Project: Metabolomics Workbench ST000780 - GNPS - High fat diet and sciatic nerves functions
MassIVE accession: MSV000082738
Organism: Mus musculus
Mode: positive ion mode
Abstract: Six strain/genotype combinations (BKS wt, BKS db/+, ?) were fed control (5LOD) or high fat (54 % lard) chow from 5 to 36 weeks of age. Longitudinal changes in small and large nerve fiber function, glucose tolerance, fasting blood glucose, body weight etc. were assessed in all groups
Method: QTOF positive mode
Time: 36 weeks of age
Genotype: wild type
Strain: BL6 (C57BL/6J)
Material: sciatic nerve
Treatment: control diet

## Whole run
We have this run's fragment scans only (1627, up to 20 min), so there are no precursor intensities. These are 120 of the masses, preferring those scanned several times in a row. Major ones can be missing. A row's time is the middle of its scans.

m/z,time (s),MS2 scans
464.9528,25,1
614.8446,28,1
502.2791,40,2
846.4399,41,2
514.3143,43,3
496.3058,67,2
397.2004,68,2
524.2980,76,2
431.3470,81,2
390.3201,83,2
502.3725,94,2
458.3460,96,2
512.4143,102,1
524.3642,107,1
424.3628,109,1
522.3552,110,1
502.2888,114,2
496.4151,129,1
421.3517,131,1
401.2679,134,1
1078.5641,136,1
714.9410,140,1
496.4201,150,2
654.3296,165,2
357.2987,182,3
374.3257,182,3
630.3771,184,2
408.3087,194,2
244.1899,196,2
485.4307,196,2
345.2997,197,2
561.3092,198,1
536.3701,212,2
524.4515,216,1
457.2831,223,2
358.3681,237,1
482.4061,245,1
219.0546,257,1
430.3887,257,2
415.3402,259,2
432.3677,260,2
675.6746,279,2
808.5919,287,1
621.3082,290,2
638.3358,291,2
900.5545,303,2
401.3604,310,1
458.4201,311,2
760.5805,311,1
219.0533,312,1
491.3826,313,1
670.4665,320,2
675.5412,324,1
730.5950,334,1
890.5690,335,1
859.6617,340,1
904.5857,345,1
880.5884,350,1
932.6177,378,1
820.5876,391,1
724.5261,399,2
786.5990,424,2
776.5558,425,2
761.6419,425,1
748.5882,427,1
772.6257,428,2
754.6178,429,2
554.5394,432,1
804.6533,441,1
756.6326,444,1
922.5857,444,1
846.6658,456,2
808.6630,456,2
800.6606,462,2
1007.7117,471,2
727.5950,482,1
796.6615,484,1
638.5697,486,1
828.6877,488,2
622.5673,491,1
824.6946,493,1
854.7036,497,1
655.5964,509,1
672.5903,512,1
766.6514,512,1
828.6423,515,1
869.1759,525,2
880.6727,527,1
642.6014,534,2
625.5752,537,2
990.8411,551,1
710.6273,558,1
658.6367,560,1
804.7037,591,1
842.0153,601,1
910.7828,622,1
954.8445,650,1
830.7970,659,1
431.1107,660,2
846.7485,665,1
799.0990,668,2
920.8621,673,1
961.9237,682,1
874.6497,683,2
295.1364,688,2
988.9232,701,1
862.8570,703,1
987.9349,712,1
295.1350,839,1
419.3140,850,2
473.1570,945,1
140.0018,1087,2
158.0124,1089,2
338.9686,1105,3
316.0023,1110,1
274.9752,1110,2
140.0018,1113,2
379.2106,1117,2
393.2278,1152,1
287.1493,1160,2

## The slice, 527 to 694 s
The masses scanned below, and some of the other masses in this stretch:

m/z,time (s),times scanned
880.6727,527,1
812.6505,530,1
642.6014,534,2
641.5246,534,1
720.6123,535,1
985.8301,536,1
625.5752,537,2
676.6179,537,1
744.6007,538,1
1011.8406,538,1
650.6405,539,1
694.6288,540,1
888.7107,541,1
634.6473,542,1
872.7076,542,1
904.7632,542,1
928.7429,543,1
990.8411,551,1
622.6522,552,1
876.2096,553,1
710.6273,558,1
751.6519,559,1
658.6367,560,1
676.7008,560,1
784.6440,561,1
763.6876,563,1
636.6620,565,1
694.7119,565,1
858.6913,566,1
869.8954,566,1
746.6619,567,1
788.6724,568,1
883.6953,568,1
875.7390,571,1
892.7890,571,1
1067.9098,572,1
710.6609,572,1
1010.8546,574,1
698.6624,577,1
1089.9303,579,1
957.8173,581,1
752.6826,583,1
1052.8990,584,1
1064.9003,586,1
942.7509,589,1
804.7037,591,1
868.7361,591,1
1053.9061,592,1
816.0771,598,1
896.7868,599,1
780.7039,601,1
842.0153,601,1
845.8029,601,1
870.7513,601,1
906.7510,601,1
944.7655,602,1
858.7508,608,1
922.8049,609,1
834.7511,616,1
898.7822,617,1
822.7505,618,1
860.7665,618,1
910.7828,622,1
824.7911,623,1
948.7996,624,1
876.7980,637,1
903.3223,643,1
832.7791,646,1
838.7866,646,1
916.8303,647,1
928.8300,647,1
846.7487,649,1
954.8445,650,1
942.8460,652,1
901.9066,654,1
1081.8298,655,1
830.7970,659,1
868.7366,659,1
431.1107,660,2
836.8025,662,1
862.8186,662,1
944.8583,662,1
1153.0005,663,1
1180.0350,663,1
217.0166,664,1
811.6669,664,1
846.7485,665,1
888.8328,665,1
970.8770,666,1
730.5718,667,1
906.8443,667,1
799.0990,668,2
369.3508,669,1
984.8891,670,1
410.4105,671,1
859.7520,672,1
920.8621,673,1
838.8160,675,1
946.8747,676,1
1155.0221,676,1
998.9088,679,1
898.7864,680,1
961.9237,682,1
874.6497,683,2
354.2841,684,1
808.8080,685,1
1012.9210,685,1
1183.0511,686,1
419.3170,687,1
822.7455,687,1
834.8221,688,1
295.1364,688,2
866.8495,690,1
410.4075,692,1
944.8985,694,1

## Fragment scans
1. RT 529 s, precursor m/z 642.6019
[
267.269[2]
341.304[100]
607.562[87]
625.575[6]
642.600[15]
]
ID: Fragments are those of a diacylglycerol. Mass fits DG 18:0_18:0, C39H76O5, as [M+NH4]+.
Peak assignments:
- 642.600 = C39H80NO5+ (precursor)
- 625.575 = C39H77O5+ (loss of NH3)
- 341.304 = C21H41O3+

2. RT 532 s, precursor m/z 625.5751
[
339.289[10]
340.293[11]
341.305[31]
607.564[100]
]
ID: Appears at about the same time as scan 1, and together they fit one molecule, C39H76O5, as [M+NH4]+ there and [M+H]+ here. The ion is then C39H77O5+.
Peak assignments:
- 607.564 = C39H75O4+ (loss of H2O)
- 341.305 = C21H41O3+
- 339.289 = C21H39O3+

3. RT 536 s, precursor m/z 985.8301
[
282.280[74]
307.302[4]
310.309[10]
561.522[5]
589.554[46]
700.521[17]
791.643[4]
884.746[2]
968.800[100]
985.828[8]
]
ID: Best ion formula, uncertain: C57H114N2O8P+. This ion alone may not settle the call. (p = 0.57).
Peak assignments:
- 985.828 = C57H114N2O8P+ (precursor)
- 968.800 = C57H111NO8P+ (loss of NH3)
- 700.521 = C38H73N2O7P+•
- 310.309 = C20H40NO+
- 282.280 = C18H36NO+

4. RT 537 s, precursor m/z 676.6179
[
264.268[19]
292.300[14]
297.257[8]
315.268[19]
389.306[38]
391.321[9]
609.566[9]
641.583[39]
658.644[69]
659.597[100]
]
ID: Best ion formula, uncertain: C43H82NO4+.
Peak assignments:
- 659.597 = C43H79O4+ (loss of NH3)
- 609.566 = C42H73O2+
- 391.321 = C25H43O3+
- 315.268 = C22H35O+
- 297.257 = C22H33+
- 292.300 = C20H38N+
- 264.268 = C18H34N+

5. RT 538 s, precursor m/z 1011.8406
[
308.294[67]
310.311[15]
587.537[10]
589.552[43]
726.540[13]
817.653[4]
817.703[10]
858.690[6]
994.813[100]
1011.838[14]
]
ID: Likely formula C59H112NO8P ([M+NH4]+, ion C59H116N2O8P+). (p = 0.75).
Structure candidates for C59H112NO8P [M+NH4]+, most likely first:
- 0.27 CCCCCC=CCC=CCCCCCCCC(=O)OC(COCCCCCCCCCCCCCCCCCC)COP(=O)(O)OCCNC(=O)CCCCCCCC=CCCCCCCCC
- 0.73 other
Peak assignments:
- 1011.838 = C59H116N2O8P+ (precursor)
- 726.540 = C41H77NO7P+
- 310.311 = C20H40NO+
- 308.294 = C20H38NO+

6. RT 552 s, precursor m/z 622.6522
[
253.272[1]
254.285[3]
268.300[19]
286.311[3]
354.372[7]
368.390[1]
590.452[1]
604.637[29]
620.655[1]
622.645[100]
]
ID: Candidate ion formulas, none certain: C41H84NO2+ 0.54. Under C41H84NO2+: fragment formulas: 604.637 C41H82NO+, 354.372 C23H48NO+, 286.311 C18H40NO+, 268.300 C18H38N+, 254.285 C17H36N+. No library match.

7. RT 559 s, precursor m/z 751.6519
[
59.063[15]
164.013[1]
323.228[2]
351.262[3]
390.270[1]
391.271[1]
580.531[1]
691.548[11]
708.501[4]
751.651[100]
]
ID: Ion formula C45H87N2O6+; adduct and structure open. This ion alone may not settle the call.

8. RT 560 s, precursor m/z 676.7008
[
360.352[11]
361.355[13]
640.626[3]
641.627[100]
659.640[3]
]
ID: Likely inorganic or metal-containing ion. (p = 0.80)

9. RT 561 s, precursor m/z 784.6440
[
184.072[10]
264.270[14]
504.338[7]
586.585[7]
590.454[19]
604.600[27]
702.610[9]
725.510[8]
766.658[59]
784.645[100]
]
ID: Ion formula C47H87NNaO6+; adduct and structure open. This ion alone may not settle the call. (p = 0.94).
Peak assignments:
- 784.645 = C47H87NNaO6+ (precursor)
- 702.610 = C44H80NO5+ (loss of C3H7NaO)
- 264.270 = C18H34N+

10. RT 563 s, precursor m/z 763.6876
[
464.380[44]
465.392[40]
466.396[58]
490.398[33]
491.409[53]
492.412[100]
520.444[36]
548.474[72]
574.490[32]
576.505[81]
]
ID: Best ion formula, uncertain: C47H91N2O5+. This ion alone may not settle the call.

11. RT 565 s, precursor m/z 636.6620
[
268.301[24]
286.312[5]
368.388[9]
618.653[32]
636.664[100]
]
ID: [M+H]+ of C42H85NO2; a weak lead is N-[(2S,3R)-3-hydroxyoctadecan-2-yl]tetracosanamide, CCCCCCCCCCCCCCCCCCCCCCCC(=O)NC(C)C(O)CCCCCCCCCCCCCCC or something close to it. (p = 0.53).
Peak assignments:
- 636.664 = C42H86NO2+ (precursor)
- 618.653 = C42H84NO+ (loss of H2O)
- 368.388 = C24H50NO+
- 286.312 = C18H40NO+
- 268.301 = C18H38N+

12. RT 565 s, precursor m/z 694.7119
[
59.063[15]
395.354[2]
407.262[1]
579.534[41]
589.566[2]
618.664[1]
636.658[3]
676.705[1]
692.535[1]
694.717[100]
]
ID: Likely inorganic or metal-containing ion. (p = 0.80)

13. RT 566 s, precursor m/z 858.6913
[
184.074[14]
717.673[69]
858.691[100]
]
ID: Best ion formula, uncertain: C49H97NO8P+. (p = 0.85). Likely class: Glycerophospholipids.
Peak assignments:
- 858.691 = C49H97NO8P+ (precursor)
- 717.673 = C47H89O4+ (loss of C2H8NO4P)
- 184.074 = C5H15NO4P+

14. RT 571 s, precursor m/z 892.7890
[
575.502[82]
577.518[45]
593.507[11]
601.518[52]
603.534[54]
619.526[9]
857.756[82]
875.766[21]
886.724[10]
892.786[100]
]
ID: Neutral losses: NH3 to 875.766, H2O + NH3 to 857.756. No confident formula. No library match.

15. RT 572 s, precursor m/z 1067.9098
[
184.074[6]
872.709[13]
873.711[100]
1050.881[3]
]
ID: Best ion formula, uncertain: C63H124N2O8P+.
Peak assignments:
- 873.711 = C49H98N2O8P+ (loss of C14H26)
- 872.709 = C50H99NO8P+ (loss of C13H25N)
- 184.074 = C5H15NO4P+

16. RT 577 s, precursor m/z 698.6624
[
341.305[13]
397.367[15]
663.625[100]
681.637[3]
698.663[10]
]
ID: Best ion formula, uncertain: C43H88NO5+.
Peak assignments:
- 698.663 = C43H88NO5+ (precursor)
- 663.625 = C43H83O4+ (loss of H2O + NH3)
- 397.367 = C25H49O3+
- 341.305 = C21H41O3+

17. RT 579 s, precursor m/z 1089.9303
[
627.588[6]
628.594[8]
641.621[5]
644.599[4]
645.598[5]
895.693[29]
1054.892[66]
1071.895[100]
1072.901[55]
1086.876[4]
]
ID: Best ion formula, uncertain: C66H125N2O9+. This ion alone may not settle the call.

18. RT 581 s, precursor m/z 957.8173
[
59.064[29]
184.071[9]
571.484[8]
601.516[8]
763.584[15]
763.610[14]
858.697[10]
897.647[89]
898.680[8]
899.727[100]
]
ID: Best ion formula, uncertain: C59H109N2O7+. This ion alone may not settle the call.

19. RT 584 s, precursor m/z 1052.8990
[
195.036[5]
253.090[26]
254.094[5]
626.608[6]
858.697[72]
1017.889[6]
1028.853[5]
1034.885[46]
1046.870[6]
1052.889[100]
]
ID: Best ion formula, uncertain: C63H122NO10+. A better scan would help confirm this.

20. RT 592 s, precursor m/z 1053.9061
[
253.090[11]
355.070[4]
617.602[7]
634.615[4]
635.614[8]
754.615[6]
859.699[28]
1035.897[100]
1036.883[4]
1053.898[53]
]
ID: Best ion formula, uncertain: C63H122NO10+. The selected precursor is its M+1 isotope peak.

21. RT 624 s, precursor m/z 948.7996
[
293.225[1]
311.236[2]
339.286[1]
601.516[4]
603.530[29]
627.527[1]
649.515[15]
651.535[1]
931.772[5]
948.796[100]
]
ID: Best ion formula, uncertain: C59H107NNaO6+. This ion alone may not settle the call. (p = 0.84).
Peak assignments:
- 948.796 = C59H107NNaO6+ (precursor)
- 931.772 = C59H104NaO6+ (loss of NH3)
- 649.515 = C41H70NaO4+
- 603.530 = C37H72NaO4+

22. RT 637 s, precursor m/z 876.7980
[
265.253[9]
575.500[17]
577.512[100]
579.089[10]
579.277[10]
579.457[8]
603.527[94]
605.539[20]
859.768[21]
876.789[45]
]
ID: Ion formula C55H106NO6+; adduct and structure open. (p = 0.99). Likely class: Glycerolipids.
Peak assignments:
- 605.539 = C38H71NO4+•
- 603.527 = C38H69NO4+•
- 577.512 = C36H67NO4+•
- 265.253 = C18H33O+

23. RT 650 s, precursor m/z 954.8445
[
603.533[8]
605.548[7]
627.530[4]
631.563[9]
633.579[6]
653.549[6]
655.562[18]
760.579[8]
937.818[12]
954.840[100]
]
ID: Lipid: TG 58:5 (C61H108O6, [M+NH4]+).
Peak assignments:
- 954.840 = C61H112NO6+ (precursor)
- 937.818 = C61H109O6+ (loss of NH3)
- 655.562 = C43H75O4+
- 653.549 = C43H73O4+
- 633.579 = C41H77O4+
- 631.563 = C41H75O4+
- 605.548 = C39H73O4+
- 603.533 = C39H71O4+

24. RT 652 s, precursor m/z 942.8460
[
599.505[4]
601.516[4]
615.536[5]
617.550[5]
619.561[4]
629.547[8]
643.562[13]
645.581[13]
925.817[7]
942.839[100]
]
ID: triacylglycerol; TG 57:4; C60H108O6; [M+NH4]+. Only the total of carbons and double bonds is known.
Peak assignments:
- 925.817 = C60H109O6+ (loss of NH3)
- 645.581 = C42H77O4+
- 643.562 = C42H75O4+
- 629.547 = C41H73O4+
- 617.550 = C40H73O4+
- 615.536 = C40H71O4+
- 601.516 = C39H69O4+
- 599.505 = C39H67O4+

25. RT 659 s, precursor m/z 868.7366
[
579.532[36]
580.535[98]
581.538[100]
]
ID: Best ion formula, uncertain: C53H99NNaO6+. This ion alone may not settle the call. (p = 0.75).
Peak assignments:
- 580.535 = C36H70NO4+

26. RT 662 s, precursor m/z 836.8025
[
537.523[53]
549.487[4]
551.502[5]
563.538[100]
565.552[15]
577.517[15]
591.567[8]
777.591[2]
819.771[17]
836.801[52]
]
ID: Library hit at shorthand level: TG O-50:1 | C53H102O5 | [M+NH4]+. Class: ether triacylglycerol.
Peak assignments:
- 836.801 = C53H106NO5+ (precursor)
- 565.552 = C37H73O3+
- 563.538 = C37H71O3+
- 551.502 = C35H67O4+
- 537.523 = C35H69O3+

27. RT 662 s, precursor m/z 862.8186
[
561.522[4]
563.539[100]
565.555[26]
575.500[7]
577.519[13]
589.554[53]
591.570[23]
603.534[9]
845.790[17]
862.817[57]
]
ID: C55H104O5, seen as [M+NH4]+: TG O-52:2.
Peak assignments:
- 862.817 = C55H108NO5+ (precursor)
- 589.554 = C39H73O3+
- 565.555 = C37H73O3+
- 563.539 = C37H71O3+
- 561.522 = C37H69O3+

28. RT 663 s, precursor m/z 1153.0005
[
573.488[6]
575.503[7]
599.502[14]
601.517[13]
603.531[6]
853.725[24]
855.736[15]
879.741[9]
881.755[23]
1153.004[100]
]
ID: Ion formula C73H134NO8+; adduct and structure open. (p = 0.98).
Peak assignments:
- 1153.004 = C73H134NO8+ (precursor)
- 881.755 = C57H101O6+
- 879.741 = C57H99O6+
- 855.736 = C54H97NO6+•
- 853.725 = C55H97O6+

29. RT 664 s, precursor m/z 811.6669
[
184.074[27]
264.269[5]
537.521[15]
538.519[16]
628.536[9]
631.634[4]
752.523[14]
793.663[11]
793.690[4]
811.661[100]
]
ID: Neutral losses: H2O to 793.663. No confident formula. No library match.

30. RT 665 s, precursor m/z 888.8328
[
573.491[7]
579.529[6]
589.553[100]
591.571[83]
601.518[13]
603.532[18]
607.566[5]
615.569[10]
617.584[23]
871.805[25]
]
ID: Ion formula C57H110NO5+; adduct and structure open. (p = 0.99).
Peak assignments:
- 617.584 = C41H77O3+
- 615.569 = C41H75O3+
- 607.566 = C39H75O4+
- 603.532 = C39H71O4+
- 591.571 = C39H75O3+
- 589.553 = C39H73O3+

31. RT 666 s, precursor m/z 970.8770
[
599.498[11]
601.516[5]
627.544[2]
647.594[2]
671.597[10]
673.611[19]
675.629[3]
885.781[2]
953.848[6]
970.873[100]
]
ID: triacylglycerol; TG 59:4; C62H112O6; [M+NH4]+. Sum composition; the individual chains are not resolved.
Peak assignments:
- 970.873 = C62H116NO6+ (precursor)
- 953.848 = C62H113O6+ (loss of NH3)
- 675.629 = C44H83O4+
- 673.611 = C44H81O4+
- 671.597 = C44H79O4+
- 647.594 = C42H79O4+
- 601.516 = C39H69O4+

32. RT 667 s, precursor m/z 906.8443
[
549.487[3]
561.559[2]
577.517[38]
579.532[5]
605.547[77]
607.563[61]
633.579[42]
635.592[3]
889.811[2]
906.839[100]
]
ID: Lipid: TG 54:1 (C57H108O6, [M+NH4]+).
Peak assignments:
- 633.579 = C41H77O4+
- 605.547 = C39H73O4+
- 579.532 = C37H71O4+
- 577.517 = C37H69O4+

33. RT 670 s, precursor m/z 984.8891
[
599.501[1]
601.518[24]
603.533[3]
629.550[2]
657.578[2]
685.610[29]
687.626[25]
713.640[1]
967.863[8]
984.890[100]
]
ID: Ion formula C63H118NO6+; adduct and structure open. (p = 0.99). Likely class: Glycerolipids.
Peak assignments:
- 984.890 = C63H118NO6+ (precursor)
- 687.626 = C45H83O4+
- 685.610 = C45H81O4+
- 629.550 = C41H73O4+
- 603.533 = C39H71O4+
- 601.518 = C39H69O4+
- 599.501 = C39H67O4+

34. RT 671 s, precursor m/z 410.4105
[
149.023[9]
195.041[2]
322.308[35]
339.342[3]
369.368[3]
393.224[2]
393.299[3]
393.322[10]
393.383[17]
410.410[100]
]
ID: Likely formula C25H51N3O ([M+H]+, ion C25H52N3O+).

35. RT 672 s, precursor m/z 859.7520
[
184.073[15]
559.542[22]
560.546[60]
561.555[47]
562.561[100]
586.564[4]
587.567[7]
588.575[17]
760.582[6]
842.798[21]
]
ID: Ion formula C53H104KO5+; adduct and structure open. This ion alone may not settle the call.

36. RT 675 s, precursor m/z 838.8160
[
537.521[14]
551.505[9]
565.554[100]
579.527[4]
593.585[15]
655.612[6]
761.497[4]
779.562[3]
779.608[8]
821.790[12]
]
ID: Neutral losses: NH3 to 821.790. No confident formula. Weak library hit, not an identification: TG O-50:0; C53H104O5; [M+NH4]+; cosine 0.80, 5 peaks.

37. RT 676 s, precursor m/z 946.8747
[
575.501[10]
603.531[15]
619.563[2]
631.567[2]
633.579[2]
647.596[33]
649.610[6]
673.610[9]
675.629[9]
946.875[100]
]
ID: [M+NH4]+ of TG 57:2, C60H112O6 (rule-based lipid annotation).
Peak assignments:
- 946.875 = C60H116NO6+ (precursor)
- 675.629 = C44H83O4+
- 673.610 = C44H81O4+
- 649.610 = C42H81O4+
- 647.596 = C42H79O4+
- 633.579 = C41H77O4+
- 631.567 = C41H75O4+
- 619.563 = C40H75O4+
- 575.501 = C37H67O4+

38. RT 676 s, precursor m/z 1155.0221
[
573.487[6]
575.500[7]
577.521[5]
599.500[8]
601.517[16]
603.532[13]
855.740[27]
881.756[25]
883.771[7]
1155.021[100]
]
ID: Likely formula C73H132O8 ([M+NH4]+, ion C73H136NO8+). (p = 0.98). Likely class: Glycerolipids.
Structure candidates for C73H132O8 [M+NH4]+, most likely first:
- 0.22 CCCCCC=CCC=CCCCCCCCC(=O)OCC(COC(=O)CCCCCCCC=CCC=CCCCCC)OC(=O)CCCCCCCC(CCCCCCCCC)OC(=O)CCCCCCCCCCCCCCC
- 0.18 CCCCCC=CCC=CCCCCCCCC(=O)OCC(COC(=O)CCCCCCCC=CCC=CCCCCC)OC(=O)CCCCCC(CCCCCCCCCCC)OC(=O)CCCCCCCCCCCCCCC
- 0.13 CCCCCC=CCC=CCCCCCCCC(=O)OCC(COC(=O)CCCCCCCC=CCC=CCCCCC)OC(=O)CCCC(CCCCCCCCCCCCC)OC(=O)CCCCCCCCCCCCCCC
- 0.47 other
Peak assignments:
- 1155.021 = C73H136NO8+ (precursor)
- 883.771 = C57H103O6+
- 881.756 = C57H101O6+
- 855.740 = C55H99O6+

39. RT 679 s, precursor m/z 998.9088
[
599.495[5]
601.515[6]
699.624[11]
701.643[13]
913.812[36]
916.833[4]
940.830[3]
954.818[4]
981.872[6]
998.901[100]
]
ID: Formula only (level 4): ion C64H120NO6+; adduct uncertain.
Peak assignments:
- 940.830 = C60H110NO6+ (loss of C4H10)
- 916.833 = C58H110NO6+ (loss of C6H10)
- 913.812 = C58H107NO6+•
- 701.643 = C46H85O4+
- 599.495 = C38H65NO4+•

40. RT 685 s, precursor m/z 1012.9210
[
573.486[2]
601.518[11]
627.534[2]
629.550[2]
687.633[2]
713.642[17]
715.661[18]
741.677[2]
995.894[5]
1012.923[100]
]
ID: Ion formula C65H122NO6+; adduct and structure open. (p = 1.00). Likely class: Glycerolipids.
Peak assignments:
- 1012.923 = C65H122NO6+ (precursor)
- 741.677 = C49H89O4+
- 715.661 = C47H87O4+
- 713.642 = C47H85O4+
- 687.633 = C45H83O4+
- 629.550 = C41H73O4+
- 627.534 = C41H71O4+
- 601.518 = C39H69O4+
- 573.486 = C37H65O4+

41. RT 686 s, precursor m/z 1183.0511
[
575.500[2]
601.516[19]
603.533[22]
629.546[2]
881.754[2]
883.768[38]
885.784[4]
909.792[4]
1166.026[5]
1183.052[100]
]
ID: Ion formula C75H140NO8+; adduct and structure open. (p = 0.94). Likely class: Glycerolipids.
Peak assignments:
- 1183.052 = C75H140NO8+ (precursor)
- 1166.026 = C75H137O8+ (loss of NH3)
- 909.792 = C59H105O6+
- 883.768 = C56H101NO6+•

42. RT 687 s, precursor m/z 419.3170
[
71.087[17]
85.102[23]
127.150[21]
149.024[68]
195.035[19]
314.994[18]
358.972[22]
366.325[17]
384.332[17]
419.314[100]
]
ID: Best ion formula, uncertain: C26H43O4+.

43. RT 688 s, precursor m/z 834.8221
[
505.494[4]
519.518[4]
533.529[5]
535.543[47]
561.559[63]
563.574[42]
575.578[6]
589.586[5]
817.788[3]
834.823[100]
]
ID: Best formula C54H104O4 as [M+NH4]+; not identified further.
Peak assignments:
- 834.823 = C54H108NO4+ (precursor)
- 575.578 = C39H75O2+
- 563.574 = C38H75O2+
- 561.559 = C38H73O2+
- 535.543 = C36H71O2+
- 533.529 = C36H69O2+
- 519.518 = C35H67O2+

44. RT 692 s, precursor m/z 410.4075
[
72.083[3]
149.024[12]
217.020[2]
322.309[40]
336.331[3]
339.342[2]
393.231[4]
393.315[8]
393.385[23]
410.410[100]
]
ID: Likely formula C25H51N3O ([M+H]+, ion C25H52N3O+). (p = 0.95). Likely class: Carboximidic acids and derivatives.
Peak assignments:
- 410.410 = C25H52N3O+ (precursor)
- 393.385 = C25H49N2O+ (loss of NH3)
- 322.309 = C21H40NO+ (loss of C4H12N2)

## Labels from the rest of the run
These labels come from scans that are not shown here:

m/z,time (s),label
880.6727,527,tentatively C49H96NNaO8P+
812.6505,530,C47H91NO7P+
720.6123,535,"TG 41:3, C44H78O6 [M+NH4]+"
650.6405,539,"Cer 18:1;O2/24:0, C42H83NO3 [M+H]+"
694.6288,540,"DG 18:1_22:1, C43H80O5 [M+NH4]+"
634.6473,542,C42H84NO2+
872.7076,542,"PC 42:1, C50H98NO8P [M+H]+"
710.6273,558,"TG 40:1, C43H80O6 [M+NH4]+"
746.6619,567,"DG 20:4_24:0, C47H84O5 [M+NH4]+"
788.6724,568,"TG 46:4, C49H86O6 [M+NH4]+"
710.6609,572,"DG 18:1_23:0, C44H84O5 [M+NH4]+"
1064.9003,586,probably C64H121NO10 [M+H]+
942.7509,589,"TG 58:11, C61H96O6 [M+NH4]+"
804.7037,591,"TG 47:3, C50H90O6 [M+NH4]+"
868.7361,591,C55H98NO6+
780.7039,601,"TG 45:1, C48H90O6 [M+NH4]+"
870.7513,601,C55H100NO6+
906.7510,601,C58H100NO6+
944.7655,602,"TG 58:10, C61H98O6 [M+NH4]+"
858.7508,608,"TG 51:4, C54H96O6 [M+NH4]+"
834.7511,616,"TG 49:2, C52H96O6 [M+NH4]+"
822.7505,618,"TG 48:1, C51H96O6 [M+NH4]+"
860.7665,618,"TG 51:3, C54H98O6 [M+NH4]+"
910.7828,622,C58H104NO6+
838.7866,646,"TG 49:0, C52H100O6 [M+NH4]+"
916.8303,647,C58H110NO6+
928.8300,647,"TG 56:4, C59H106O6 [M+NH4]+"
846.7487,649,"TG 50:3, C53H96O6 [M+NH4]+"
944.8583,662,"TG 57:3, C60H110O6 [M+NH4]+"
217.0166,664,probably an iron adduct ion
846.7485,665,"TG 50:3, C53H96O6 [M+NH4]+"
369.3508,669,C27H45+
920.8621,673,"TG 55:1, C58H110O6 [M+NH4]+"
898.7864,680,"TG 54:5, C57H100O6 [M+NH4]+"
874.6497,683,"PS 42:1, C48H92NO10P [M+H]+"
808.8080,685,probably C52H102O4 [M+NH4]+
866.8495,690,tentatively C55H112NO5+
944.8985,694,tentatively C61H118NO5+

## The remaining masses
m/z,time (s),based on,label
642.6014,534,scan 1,"DG 18:0_18:0, C39H76O5 [M+NH4]+"
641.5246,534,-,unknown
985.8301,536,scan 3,tentatively C57H114N2O8P+
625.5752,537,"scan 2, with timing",probably [M+H]+ of the molecule that gives 642.6014 (DG 18:0_18:0)
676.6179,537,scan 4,tentatively C43H82NO4+
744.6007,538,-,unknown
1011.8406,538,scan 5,probably C59H112NO8P [M+NH4]+
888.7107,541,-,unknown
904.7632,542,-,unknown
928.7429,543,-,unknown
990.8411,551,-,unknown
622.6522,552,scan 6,unknown
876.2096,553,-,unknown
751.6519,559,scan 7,probably C45H87N2O6+
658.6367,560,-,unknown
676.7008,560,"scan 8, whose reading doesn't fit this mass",unknown
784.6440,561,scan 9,probably C47H87NNaO6+
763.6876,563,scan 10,tentatively C47H91N2O5+
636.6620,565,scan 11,"tentatively N-[(2S,3R)-3-hydroxyoctadecan-2-yl]tetracosanamide or an isomer, C42H85NO2 [M+H]+"
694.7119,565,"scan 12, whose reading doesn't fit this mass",unknown
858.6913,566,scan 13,tentatively C49H97NO8P+
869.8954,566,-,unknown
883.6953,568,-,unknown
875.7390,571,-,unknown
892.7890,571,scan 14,unknown
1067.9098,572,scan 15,tentatively C63H124N2O8P+
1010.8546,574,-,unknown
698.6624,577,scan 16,tentatively C43H88NO5+
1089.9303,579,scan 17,tentatively C66H125N2O9+
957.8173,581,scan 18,tentatively C59H109N2O7+
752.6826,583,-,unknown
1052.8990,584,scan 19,tentatively C63H122NO10+
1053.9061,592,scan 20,perhaps an isotope peak of C63H122NO10+
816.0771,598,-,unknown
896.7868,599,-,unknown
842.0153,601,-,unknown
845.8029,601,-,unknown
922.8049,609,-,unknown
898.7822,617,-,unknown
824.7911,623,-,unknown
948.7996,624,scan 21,tentatively C59H107NNaO6+
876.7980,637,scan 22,C55H106NO6+
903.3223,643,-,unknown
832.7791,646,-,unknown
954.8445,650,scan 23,"TG 58:5, C61H108O6 [M+NH4]+"
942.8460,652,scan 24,"TG 57:4, C60H108O6 [M+NH4]+"
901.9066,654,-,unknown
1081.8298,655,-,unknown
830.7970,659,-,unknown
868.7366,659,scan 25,tentatively C53H99NNaO6+
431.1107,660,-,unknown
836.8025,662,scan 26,"putatively TG O-50:1, C53H102O5 [M+NH4]+"
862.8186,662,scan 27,"putatively TG O-52:2, C55H104O5 [M+NH4]+"
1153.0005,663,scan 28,C73H134NO8+
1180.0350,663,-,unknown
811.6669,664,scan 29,unknown
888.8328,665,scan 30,C57H110NO5+
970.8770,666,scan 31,"TG 59:4, C62H112O6 [M+NH4]+"
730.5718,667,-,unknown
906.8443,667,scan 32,"TG 54:1, C57H108O6 [M+NH4]+"
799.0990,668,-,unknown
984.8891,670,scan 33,C63H118NO6+
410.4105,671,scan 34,probably C25H51N3O [M+H]+
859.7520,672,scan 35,probably C53H104KO5+
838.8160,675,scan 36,unknown
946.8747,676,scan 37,"TG 57:2, C60H112O6 [M+NH4]+"
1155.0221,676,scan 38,probably C73H132O8 [M+NH4]+
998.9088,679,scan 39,C64H120NO6+
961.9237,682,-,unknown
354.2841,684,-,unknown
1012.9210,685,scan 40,C65H122NO6+
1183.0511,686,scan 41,C75H140NO8+
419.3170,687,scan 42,tentatively C26H43O4+
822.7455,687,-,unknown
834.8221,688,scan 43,probably C54H104O4 [M+NH4]+
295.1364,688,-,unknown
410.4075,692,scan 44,probably C25H51N3O [M+H]+

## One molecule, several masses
- At 534 s, 2 masses probably come from one molecule, DG 18:0_18:0 (C39H76O5): 642.6014 [M+NH4]+ and 625.5752 [M+H]+.